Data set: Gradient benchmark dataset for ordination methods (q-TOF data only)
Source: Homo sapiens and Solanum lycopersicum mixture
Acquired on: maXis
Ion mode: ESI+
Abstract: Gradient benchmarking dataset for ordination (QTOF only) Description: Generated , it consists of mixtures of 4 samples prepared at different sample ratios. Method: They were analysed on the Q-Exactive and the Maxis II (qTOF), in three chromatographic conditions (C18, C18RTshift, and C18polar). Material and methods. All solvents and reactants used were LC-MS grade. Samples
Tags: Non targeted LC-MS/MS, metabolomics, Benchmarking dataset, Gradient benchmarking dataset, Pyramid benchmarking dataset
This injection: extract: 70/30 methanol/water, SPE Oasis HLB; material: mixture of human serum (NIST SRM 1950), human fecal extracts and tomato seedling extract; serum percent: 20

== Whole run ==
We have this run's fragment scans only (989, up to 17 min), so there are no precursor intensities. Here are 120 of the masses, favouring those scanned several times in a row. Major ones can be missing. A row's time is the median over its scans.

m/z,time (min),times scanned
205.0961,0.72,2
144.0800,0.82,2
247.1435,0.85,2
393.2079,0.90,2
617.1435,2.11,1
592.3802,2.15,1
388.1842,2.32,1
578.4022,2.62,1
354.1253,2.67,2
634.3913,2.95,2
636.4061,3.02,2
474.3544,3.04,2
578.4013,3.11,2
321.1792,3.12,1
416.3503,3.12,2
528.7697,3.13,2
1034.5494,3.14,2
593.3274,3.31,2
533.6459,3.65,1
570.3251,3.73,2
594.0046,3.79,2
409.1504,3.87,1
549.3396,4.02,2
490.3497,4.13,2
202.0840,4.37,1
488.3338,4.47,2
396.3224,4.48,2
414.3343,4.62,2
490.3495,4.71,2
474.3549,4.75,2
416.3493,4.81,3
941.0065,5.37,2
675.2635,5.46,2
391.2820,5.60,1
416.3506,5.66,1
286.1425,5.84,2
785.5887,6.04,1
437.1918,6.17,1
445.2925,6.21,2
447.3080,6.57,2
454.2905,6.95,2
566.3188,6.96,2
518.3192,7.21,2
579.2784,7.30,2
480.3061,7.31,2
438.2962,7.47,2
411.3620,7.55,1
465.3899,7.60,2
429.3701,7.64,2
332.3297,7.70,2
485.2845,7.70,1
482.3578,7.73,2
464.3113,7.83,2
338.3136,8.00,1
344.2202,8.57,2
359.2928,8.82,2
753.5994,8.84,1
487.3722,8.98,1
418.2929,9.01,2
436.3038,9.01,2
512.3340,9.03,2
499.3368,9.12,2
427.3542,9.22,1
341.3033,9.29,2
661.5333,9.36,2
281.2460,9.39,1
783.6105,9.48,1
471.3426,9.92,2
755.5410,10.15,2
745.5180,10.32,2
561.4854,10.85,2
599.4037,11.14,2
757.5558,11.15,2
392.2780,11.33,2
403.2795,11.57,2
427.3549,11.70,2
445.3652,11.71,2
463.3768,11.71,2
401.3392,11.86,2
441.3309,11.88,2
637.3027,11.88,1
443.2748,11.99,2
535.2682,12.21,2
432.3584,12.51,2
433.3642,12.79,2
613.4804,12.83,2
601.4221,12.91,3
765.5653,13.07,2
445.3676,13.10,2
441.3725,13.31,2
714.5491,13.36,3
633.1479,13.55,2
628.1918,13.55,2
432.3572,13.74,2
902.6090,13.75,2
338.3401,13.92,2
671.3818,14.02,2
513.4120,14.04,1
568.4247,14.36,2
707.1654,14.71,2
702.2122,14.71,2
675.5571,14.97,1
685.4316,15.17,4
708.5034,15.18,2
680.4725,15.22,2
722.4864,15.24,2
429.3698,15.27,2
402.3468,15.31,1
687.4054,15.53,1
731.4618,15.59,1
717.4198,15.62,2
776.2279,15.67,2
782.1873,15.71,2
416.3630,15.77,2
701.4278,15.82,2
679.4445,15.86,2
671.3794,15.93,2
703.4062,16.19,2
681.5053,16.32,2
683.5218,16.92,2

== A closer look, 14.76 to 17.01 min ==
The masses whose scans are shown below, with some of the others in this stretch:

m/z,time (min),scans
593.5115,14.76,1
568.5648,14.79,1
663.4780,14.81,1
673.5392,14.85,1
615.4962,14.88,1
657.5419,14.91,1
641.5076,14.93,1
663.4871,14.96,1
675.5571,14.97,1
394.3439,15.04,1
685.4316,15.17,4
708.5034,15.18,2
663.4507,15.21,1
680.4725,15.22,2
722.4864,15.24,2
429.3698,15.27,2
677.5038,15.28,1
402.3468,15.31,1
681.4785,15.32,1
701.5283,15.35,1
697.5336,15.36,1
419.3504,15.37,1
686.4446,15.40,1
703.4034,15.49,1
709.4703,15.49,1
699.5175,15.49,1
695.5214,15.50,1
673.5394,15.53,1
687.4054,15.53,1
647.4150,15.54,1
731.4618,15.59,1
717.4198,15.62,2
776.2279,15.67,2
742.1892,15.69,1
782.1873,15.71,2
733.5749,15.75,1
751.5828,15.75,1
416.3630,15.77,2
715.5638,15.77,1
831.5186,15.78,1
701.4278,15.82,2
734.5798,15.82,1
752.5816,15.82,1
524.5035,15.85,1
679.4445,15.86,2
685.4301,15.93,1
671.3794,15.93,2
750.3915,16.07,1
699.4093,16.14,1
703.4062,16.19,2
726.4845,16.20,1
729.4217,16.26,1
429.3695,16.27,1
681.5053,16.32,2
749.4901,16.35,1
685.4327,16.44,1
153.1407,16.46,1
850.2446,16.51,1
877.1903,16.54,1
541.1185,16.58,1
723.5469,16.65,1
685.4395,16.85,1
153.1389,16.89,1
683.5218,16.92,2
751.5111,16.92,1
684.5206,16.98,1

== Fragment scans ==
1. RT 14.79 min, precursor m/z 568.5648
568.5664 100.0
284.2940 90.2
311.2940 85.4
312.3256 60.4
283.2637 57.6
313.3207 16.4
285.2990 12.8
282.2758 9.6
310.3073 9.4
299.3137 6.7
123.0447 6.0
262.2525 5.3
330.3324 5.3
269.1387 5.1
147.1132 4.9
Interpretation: Formula candidates: C36H74NO3+ 0.52. The first would be C36H73NO3 as [M+H]+. Under C36H74NO3+: fragment formulas: 312.3256 C20H42NO+, 311.2940 C20H39O2+, 284.2940 C18H38NO+, 262.2525 C18H32N+.

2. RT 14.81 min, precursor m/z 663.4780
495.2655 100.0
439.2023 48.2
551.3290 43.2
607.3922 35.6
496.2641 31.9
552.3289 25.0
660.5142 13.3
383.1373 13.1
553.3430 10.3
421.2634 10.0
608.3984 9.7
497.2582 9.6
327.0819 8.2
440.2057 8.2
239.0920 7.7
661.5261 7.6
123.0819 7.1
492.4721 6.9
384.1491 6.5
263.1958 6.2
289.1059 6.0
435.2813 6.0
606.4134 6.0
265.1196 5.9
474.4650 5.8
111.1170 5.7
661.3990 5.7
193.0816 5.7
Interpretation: Ion formula probably C37H68NaO8+. The call may need more than this one scan. Much of the strong signal is not assigned to this ion.

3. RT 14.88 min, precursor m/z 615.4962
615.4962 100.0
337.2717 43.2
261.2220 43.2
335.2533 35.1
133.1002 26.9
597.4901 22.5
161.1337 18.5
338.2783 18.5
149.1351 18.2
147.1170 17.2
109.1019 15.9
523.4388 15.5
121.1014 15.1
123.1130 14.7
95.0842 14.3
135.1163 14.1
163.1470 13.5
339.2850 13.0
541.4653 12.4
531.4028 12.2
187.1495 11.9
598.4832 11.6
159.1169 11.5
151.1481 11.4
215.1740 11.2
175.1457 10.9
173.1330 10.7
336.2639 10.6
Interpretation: The ion is C39H67O5+. This scan alone may not settle the call.

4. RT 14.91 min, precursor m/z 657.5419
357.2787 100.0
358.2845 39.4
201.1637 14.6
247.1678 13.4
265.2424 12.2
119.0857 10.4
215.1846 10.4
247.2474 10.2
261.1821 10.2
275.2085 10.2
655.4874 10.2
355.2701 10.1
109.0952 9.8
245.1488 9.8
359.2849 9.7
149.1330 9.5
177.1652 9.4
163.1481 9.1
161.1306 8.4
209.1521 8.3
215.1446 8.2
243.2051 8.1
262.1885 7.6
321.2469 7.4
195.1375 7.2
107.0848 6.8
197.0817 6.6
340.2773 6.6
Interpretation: Likely CCCCCCCCC=CCCCCCCCC(=O)OC1CCC2(C)C(CCC3C2CC(O)C2(C)C(C(C)CCC(=O)O)CCC32)C1 or a close isomer (C42H72O5, [M+H]+).
Ranked candidates for C42H72O5 [M+H]+:
0.24 CCCCCCCCC=CCCCCCCCC(=O)OC1CCC2(C)C(CCC3C2CC(O)C2(C)C(C(C)CCC(=O)O)CCC32)C1
0.06 CCCCCCCCC=CCCCCCCCC(=O)OC1CCC2(C)C(C1)CC(O)C1C2CCC2(C)C(C(C)CCC(=O)O)CCC12 (in silico)
0.05 CCCCCCCCC=CCCCCCCCC(=O)OC1CC2CC(O)CCC2(C)C2CCC3(C)C(C(C)CCC(=O)O)CCC3C12
0.65 none of these
Fragment ions:
107.0848 C8H11+
119.0857 C9H11+
149.1330 C11H17+
163.1481 C12H19+
195.1375 C12H19O2+
201.1637 C15H21+
209.1521 C13H21O2+
247.1678 C16H23O2+
357.2787 C24H37O2+

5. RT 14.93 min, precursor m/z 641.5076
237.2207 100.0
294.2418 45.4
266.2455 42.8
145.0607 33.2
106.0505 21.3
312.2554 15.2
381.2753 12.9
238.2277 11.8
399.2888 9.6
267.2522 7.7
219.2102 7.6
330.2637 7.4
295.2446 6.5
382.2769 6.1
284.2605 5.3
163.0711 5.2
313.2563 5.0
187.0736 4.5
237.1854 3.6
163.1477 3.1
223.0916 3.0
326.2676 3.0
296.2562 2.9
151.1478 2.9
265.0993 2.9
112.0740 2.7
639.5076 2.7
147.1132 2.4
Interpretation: C36H69N2O7+; most likely C36H68N2O7 as [M+H]+. No structure assigned. Likely class: Carboxylic acids and derivatives.
Ranked candidates for C36H68N2O7 [M+H]+:
0.21 Topostin D (D640), CCCCCCCCCCCCCC(CC(=O)NCC(=O)NC(CO)C(=O)O)OC(=O)CCCCCCCCCCCC(C)C
0.20 CC(C)CCCCCCCCCCCC(=O)OC(CCCCCCCCCCC(C)C)CC(=O)NCC(=O)NC(CO)C(=O)O
0.13 NAGlySer 15:0/16:0, CCCCCCCCCCCCCCC(=O)OC(CCCCCCCC)CCCCCCC(=O)NCC(=O)NC(CO)C(=O)O
0.46 none of these
Fragment ions:
106.0505 C3H8NO3+
145.0607 C5H9N2O3+
163.0711 C5H11N2O4+
219.2102 C16H27+
237.2207 C16H29O+
294.2418 C18H32NO2+
312.2554 C21H32N2+•
330.2637 C18H36NO4+
381.2753 C21H37N2O4+

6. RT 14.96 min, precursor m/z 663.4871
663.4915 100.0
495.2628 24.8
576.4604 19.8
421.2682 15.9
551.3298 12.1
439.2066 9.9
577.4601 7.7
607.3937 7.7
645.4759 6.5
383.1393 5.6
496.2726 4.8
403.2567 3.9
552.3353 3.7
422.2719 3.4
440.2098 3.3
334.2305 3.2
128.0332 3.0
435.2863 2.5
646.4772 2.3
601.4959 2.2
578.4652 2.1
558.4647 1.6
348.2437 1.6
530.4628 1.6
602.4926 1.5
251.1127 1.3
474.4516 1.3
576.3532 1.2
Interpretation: Comes out with scan 5, and the two masses fit one molecule, C36H68N2O7, as [M+H]+ there and [M+Na]+ here. So this ion is probably C36H68N2NaO7+.

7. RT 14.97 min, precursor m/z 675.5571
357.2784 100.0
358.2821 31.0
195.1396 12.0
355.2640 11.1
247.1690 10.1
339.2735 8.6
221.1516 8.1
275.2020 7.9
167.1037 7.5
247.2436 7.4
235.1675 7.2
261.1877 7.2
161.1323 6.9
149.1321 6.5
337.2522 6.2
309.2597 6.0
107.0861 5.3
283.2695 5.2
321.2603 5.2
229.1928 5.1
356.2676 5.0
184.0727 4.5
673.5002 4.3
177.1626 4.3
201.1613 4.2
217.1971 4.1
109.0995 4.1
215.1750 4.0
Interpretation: Low-mass fragments fit 161.1323 C12H17+, 149.1321 C11H17+.

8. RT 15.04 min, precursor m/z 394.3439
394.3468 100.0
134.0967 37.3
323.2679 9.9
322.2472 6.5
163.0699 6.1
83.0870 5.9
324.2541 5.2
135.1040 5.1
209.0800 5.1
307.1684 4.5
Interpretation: [M+H]+ of C28H43N, probably DODPA, CC(C)(C)CC(C)(C)c1ccc(Nc2ccc(C(C)(C)CC(C)(C)C)cc2)cc1.

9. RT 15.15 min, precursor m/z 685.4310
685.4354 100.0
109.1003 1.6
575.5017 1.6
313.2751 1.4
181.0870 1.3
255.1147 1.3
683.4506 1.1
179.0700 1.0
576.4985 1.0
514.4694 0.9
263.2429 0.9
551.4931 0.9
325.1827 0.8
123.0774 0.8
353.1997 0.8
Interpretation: Ion formula probably C42H63NaO4P+. This ion alone may not settle the call.

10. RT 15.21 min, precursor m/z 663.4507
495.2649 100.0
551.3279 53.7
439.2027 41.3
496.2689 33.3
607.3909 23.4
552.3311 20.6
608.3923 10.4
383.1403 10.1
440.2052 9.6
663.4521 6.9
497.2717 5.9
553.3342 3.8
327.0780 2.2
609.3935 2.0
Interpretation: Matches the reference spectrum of Tris(2,4-di-tert-butylphenyl)phosphate. Formula C42H63O4P, ion [M+H]+, structure CC(C)(C)c1cc(C(C)(C)C)ccc1OP(=O)(Oc1ccc(C(C)(C)C)cc1C(C)(C)C)Oc1ccc(C(C)(C)C)cc1C(C)(C)C. A positional isomer or stereoisomer could give the same spectrum.
Fragment ions:
383.1403 C22H24O4P+
439.2027 C26H32O4P+
495.2649 C30H40O4P+
551.3279 C34H48O4P+
607.3909 C38H56O4P+
663.4521 precursor

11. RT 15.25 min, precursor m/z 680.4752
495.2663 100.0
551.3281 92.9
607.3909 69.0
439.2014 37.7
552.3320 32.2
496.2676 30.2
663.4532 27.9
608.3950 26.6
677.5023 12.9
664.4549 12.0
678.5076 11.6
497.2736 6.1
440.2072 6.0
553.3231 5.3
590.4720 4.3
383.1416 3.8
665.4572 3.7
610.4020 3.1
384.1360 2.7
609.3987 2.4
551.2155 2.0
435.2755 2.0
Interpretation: [M+NH4]+ of C42H63O4P, probably Tris(2,4-di-tert-butylphenyl)phosphate, CC(C)(C)c1ccc(OP(=O)(Oc2ccc(C(C)(C)C)cc2C(C)(C)C)Oc2ccc(C(C)(C)C)cc2C(C)(C)C)c(C(C)(C)C)c1. Likely class: Organic phosphoric acids and derivatives.
Ranked candidates for C42H63O4P [M+NH4]+:
0.84 Tris(2,4-di-tert-butylphenyl)phosphate, CC(C)(C)c1ccc(OP(=O)(Oc2ccc(C(C)(C)C)cc2C(C)(C)C)Oc2ccc(C(C)(C)C)cc2C(C)(C)C)c(C(C)(C)C)c1
0.16 none of these
Fragment ions:
439.2014 C26H32O4P+
495.2663 C30H40O4P+
551.3281 C34H48O4P+
607.3909 C38H56O4P+
663.4532 C42H64O4P+

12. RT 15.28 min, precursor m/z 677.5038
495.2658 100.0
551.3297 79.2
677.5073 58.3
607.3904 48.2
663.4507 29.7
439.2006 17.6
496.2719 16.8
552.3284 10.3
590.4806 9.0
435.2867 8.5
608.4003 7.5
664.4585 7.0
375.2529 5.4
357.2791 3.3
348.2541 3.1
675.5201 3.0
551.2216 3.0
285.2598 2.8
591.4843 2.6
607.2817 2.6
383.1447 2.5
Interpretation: The ion is C37H70N2NaO7+. This ion alone may not settle the call. Much of the strong signal is not assigned to this ion.

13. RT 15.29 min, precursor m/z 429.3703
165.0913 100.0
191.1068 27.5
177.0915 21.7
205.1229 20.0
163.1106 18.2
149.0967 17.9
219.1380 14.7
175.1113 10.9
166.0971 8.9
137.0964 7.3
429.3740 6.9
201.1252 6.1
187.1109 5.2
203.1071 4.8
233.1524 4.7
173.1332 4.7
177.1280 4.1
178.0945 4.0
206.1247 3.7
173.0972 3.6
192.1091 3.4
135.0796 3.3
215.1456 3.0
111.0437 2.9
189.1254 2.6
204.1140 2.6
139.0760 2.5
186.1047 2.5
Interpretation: C29H49O2+; most likely C29H48O2 as [M+H]+. No structure assigned. Likely class: Prenol lipids.
Fragment ions:
137.0964 C9H13O+
163.1106 C11H15O+
165.0913 C10H13O2+
175.1113 C12H15O+
187.1109 C13H15O+
191.1068 C12H15O2+
219.1380 C14H19O2+
233.1524 C15H21O2+
429.3740 precursor

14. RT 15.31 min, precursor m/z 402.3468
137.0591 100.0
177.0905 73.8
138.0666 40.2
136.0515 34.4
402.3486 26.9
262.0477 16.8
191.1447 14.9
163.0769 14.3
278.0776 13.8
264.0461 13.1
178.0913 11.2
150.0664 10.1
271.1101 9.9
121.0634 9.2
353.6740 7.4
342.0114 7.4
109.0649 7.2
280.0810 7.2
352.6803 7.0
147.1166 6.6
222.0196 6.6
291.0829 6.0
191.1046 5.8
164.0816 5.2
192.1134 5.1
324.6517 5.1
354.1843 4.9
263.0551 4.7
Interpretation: Low-mass fragments fit 147.1166 C11H15+, 109.0649 C7H9O+. Formula candidates: C23H49NO2P+ 0.10.

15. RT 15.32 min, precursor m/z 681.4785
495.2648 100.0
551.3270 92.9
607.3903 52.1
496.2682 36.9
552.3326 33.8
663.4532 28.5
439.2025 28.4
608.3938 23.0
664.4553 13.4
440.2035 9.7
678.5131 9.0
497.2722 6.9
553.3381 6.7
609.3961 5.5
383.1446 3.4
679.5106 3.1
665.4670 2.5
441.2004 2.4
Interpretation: [M+NH4]+ of C42H63O4P, probably Tris(2,4-di-tert-butylphenyl)phosphate, CC(C)(C)c1ccc(OP(=O)(Oc2ccc(C(C)(C)C)cc2C(C)(C)C)Oc2ccc(C(C)(C)C)cc2C(C)(C)C)c(C(C)(C)C)c1. Likely class: Organic phosphoric acids and derivatives. The selected precursor is its M+1 isotope peak.

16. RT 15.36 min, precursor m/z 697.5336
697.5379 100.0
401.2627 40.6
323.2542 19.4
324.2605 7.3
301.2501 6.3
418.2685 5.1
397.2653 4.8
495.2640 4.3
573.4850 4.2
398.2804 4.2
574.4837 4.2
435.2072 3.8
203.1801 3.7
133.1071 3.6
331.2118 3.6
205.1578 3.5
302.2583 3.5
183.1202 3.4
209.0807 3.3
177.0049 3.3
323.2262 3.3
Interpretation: Ion formula probably C42H74NaO6+. This ion alone may not settle the call.

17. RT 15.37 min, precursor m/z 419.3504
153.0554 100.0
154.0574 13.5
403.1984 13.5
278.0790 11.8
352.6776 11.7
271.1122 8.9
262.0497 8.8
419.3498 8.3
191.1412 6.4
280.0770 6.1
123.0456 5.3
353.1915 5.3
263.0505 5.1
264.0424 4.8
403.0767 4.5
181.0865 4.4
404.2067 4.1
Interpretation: Ion formula probably C27H47O3+. This scan alone may not settle the call.

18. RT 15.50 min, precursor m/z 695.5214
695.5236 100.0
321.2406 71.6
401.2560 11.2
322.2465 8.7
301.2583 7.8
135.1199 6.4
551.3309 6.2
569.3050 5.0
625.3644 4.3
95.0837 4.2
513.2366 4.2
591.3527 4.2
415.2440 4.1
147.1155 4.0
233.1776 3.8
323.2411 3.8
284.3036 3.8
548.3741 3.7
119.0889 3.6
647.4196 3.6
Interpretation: Ion formula probably C42H72NaO6+. This ion alone may not settle the call.
Fragment ions:
147.1155 C11H15+
321.2406 C20H33O3+
323.2411 C16H35O6+
415.2440 C23H36NaO5+
695.5236 precursor

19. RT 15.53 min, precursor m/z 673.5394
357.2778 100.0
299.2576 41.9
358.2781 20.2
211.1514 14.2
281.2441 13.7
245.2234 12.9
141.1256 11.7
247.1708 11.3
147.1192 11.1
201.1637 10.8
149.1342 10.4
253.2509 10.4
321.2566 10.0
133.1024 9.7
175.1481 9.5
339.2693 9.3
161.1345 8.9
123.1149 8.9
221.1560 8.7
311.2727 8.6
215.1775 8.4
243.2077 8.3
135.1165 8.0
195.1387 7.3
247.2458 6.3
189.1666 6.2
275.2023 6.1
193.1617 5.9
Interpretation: The ion is C42H73O6+. This scan alone may not settle the call.
Fragment ions:
135.1165 C10H15+
175.1481 C13H19+
201.1637 C15H21+
253.2509 C17H33O+
299.2576 C18H35O3+
311.2727 C23H35+
321.2566 C24H33+
357.2778 C24H37O2+

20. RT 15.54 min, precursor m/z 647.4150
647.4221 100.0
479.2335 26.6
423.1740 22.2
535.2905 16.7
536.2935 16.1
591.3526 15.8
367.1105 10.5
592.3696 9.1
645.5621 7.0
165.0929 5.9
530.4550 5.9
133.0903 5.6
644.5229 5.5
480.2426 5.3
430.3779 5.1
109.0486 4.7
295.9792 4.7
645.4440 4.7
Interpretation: Precursor loses C4H8 to 591.3526. Low-mass fragments fit 109.0486 C3H9O4+.

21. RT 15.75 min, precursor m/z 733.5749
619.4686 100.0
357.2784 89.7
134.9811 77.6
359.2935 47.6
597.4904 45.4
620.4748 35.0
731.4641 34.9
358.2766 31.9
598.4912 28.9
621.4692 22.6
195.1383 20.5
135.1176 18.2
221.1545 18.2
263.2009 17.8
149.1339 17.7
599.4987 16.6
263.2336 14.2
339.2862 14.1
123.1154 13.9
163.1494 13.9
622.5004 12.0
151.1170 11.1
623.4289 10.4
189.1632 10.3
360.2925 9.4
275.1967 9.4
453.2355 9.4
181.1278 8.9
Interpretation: Ion formula probably C48H77O5+.

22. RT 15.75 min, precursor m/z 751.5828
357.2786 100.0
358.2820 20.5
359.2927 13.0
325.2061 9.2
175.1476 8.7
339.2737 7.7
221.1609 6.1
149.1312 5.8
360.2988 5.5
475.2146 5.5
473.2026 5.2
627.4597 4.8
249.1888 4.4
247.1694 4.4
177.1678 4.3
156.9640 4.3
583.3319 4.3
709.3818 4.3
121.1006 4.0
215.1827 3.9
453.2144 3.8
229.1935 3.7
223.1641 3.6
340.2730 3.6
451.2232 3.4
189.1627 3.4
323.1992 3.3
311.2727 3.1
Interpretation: Ion formula probably C48H79O6+. This scan alone may not settle the call.
Fragment ions:
121.1006 C9H13+
149.1312 C11H17+
175.1476 C13H19+
247.1694 C16H23O2+
357.2786 C24H37O2+
359.2927 C24H39O2+
627.4597 C39H63O6+

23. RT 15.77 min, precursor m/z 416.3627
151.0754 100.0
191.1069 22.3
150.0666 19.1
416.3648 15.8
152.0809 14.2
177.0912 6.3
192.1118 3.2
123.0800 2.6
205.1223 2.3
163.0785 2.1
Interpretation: Low-mass fragments fit 151.0754 C9H11O2+. Formula candidates: C24H51NO2P+ 0.10.

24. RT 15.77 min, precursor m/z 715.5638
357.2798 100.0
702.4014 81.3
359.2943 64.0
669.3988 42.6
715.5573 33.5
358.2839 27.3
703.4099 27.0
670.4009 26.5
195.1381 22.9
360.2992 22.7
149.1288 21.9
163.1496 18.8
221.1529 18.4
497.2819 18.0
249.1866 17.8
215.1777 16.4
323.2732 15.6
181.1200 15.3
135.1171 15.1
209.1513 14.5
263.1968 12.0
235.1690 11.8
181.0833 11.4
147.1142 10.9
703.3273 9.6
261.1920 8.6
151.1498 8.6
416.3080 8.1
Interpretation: Low-mass fragments fit 135.1171 C10H15+.

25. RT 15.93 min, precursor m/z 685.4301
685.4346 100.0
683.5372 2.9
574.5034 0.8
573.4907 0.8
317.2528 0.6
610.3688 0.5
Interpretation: Ion formula probably C42H63NaO4P+. This ion alone may not settle the call.

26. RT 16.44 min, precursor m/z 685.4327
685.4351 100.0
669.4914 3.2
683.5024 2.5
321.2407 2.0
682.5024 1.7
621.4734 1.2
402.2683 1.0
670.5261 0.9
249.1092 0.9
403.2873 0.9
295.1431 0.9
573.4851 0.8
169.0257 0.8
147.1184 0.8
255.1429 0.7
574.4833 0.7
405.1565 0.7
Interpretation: The ion is C42H63NaO4P+. This ion alone may not settle the call.

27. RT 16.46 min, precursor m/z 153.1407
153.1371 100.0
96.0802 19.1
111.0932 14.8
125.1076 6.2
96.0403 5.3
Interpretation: Ion formula probably C9H17N2+.
Fragment ions:
96.0802 C6H10N+
125.1076 C7H13N2+
153.1371 precursor

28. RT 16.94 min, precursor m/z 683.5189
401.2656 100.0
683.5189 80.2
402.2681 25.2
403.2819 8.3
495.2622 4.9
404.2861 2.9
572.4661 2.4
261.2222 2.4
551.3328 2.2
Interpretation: C41H72NaO6+; most likely C41H72O6 as [M+Na]+. No structure assigned. This scan alone may not settle the call.

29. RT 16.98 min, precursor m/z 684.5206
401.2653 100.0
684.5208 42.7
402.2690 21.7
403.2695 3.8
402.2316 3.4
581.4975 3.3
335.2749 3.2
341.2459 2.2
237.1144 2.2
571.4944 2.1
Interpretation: Ion formula probably C41H72NaO6+.

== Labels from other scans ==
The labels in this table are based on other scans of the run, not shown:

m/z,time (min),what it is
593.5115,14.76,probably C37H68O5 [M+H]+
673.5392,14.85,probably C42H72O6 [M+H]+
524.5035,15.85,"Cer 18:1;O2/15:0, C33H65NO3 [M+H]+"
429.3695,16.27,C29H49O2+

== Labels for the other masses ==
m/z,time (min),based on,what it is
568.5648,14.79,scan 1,not assigned
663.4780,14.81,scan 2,tentatively C37H68NaO8+ (the spectrum may be mixed)
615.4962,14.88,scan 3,probably C39H67O5+
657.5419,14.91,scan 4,"likely CCCCCCCCC=CCCCCCCCC(=O)OC1CCC2(C)C(CCC3C2CC(O)C2(C)C(C(C)CCC(=O)O)CCC32)C1 or an isomer, C42H72O5 [M+H]+"
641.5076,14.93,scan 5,probably C36H68N2O7 [M+H]+
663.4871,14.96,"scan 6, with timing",probably [M+Na]+ of the molecule that gives 641.5076 (C36H68N2O7)
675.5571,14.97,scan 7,not assigned
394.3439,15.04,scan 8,"likely DODPA, C28H43N [M+H]+, usually a lab contaminant"
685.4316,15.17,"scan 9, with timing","probably [M+Na]+ of the molecule that gives 663.4507 (putatively Tris(2,4-di-tert-butylphenyl)phosphate), usually a lab contaminant"
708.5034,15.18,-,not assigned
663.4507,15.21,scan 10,"putatively Tris(2,4-di-tert-butylphenyl)phosphate, C42H63O4P [M+H]+, usually a lab contaminant"
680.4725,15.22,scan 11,"likely Tris(2,4-di-tert-butylphenyl)phosphate, C42H63O4P [M+NH4]+, usually a lab contaminant"
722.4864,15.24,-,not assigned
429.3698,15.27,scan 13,probably C29H48O2 [M+H]+
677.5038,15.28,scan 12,probably C37H70N2NaO7+ (the spectrum may be mixed)
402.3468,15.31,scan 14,not assigned
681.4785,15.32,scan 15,perhaps an isotope peak of C42H67NO4P+
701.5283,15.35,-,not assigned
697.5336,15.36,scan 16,tentatively C42H74NaO6+
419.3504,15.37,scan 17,tentatively C27H47O3+
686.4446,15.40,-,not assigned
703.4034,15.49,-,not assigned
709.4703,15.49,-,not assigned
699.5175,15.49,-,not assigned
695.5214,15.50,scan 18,tentatively C42H72NaO6+
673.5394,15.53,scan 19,probably C42H73O6+
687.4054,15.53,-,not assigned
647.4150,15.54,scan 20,not assigned
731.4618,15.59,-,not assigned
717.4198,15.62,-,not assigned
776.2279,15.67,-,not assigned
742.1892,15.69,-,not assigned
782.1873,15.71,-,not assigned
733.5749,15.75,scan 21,tentatively C48H77O5+
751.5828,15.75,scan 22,tentatively C48H79O6+
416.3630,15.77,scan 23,not assigned
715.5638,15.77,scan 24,not assigned
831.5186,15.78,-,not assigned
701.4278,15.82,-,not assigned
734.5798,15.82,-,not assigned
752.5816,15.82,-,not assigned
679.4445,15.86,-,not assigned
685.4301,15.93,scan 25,tentatively C42H63NaO4P+
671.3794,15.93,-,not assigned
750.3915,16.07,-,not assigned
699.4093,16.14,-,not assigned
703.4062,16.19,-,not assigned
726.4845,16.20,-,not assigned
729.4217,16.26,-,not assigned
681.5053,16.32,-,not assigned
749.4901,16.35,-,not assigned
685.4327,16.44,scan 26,probably C42H63NaO4P+
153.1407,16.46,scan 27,tentatively C9H17N2+
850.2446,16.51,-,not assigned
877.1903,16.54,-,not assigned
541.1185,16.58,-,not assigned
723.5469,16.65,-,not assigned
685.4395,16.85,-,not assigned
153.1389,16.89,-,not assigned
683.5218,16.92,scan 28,probably C41H72O6 [M+Na]+
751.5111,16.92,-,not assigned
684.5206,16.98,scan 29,perhaps an isotope peak of C41H72NaO6+

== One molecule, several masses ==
- At 14.93 min, 2 masses probably come from one molecule, C36H68N2O7: 641.5076 [M+H]+ and 663.4871 [M+Na]+.
- At 15.21 min, 2 masses probably come from one molecule, putatively Tris(2,4-di-tert-butylphenyl)phosphate (C42H63O4P), usually a lab contaminant: 663.4507 [M+H]+ and 685.4316 [M+Na]+.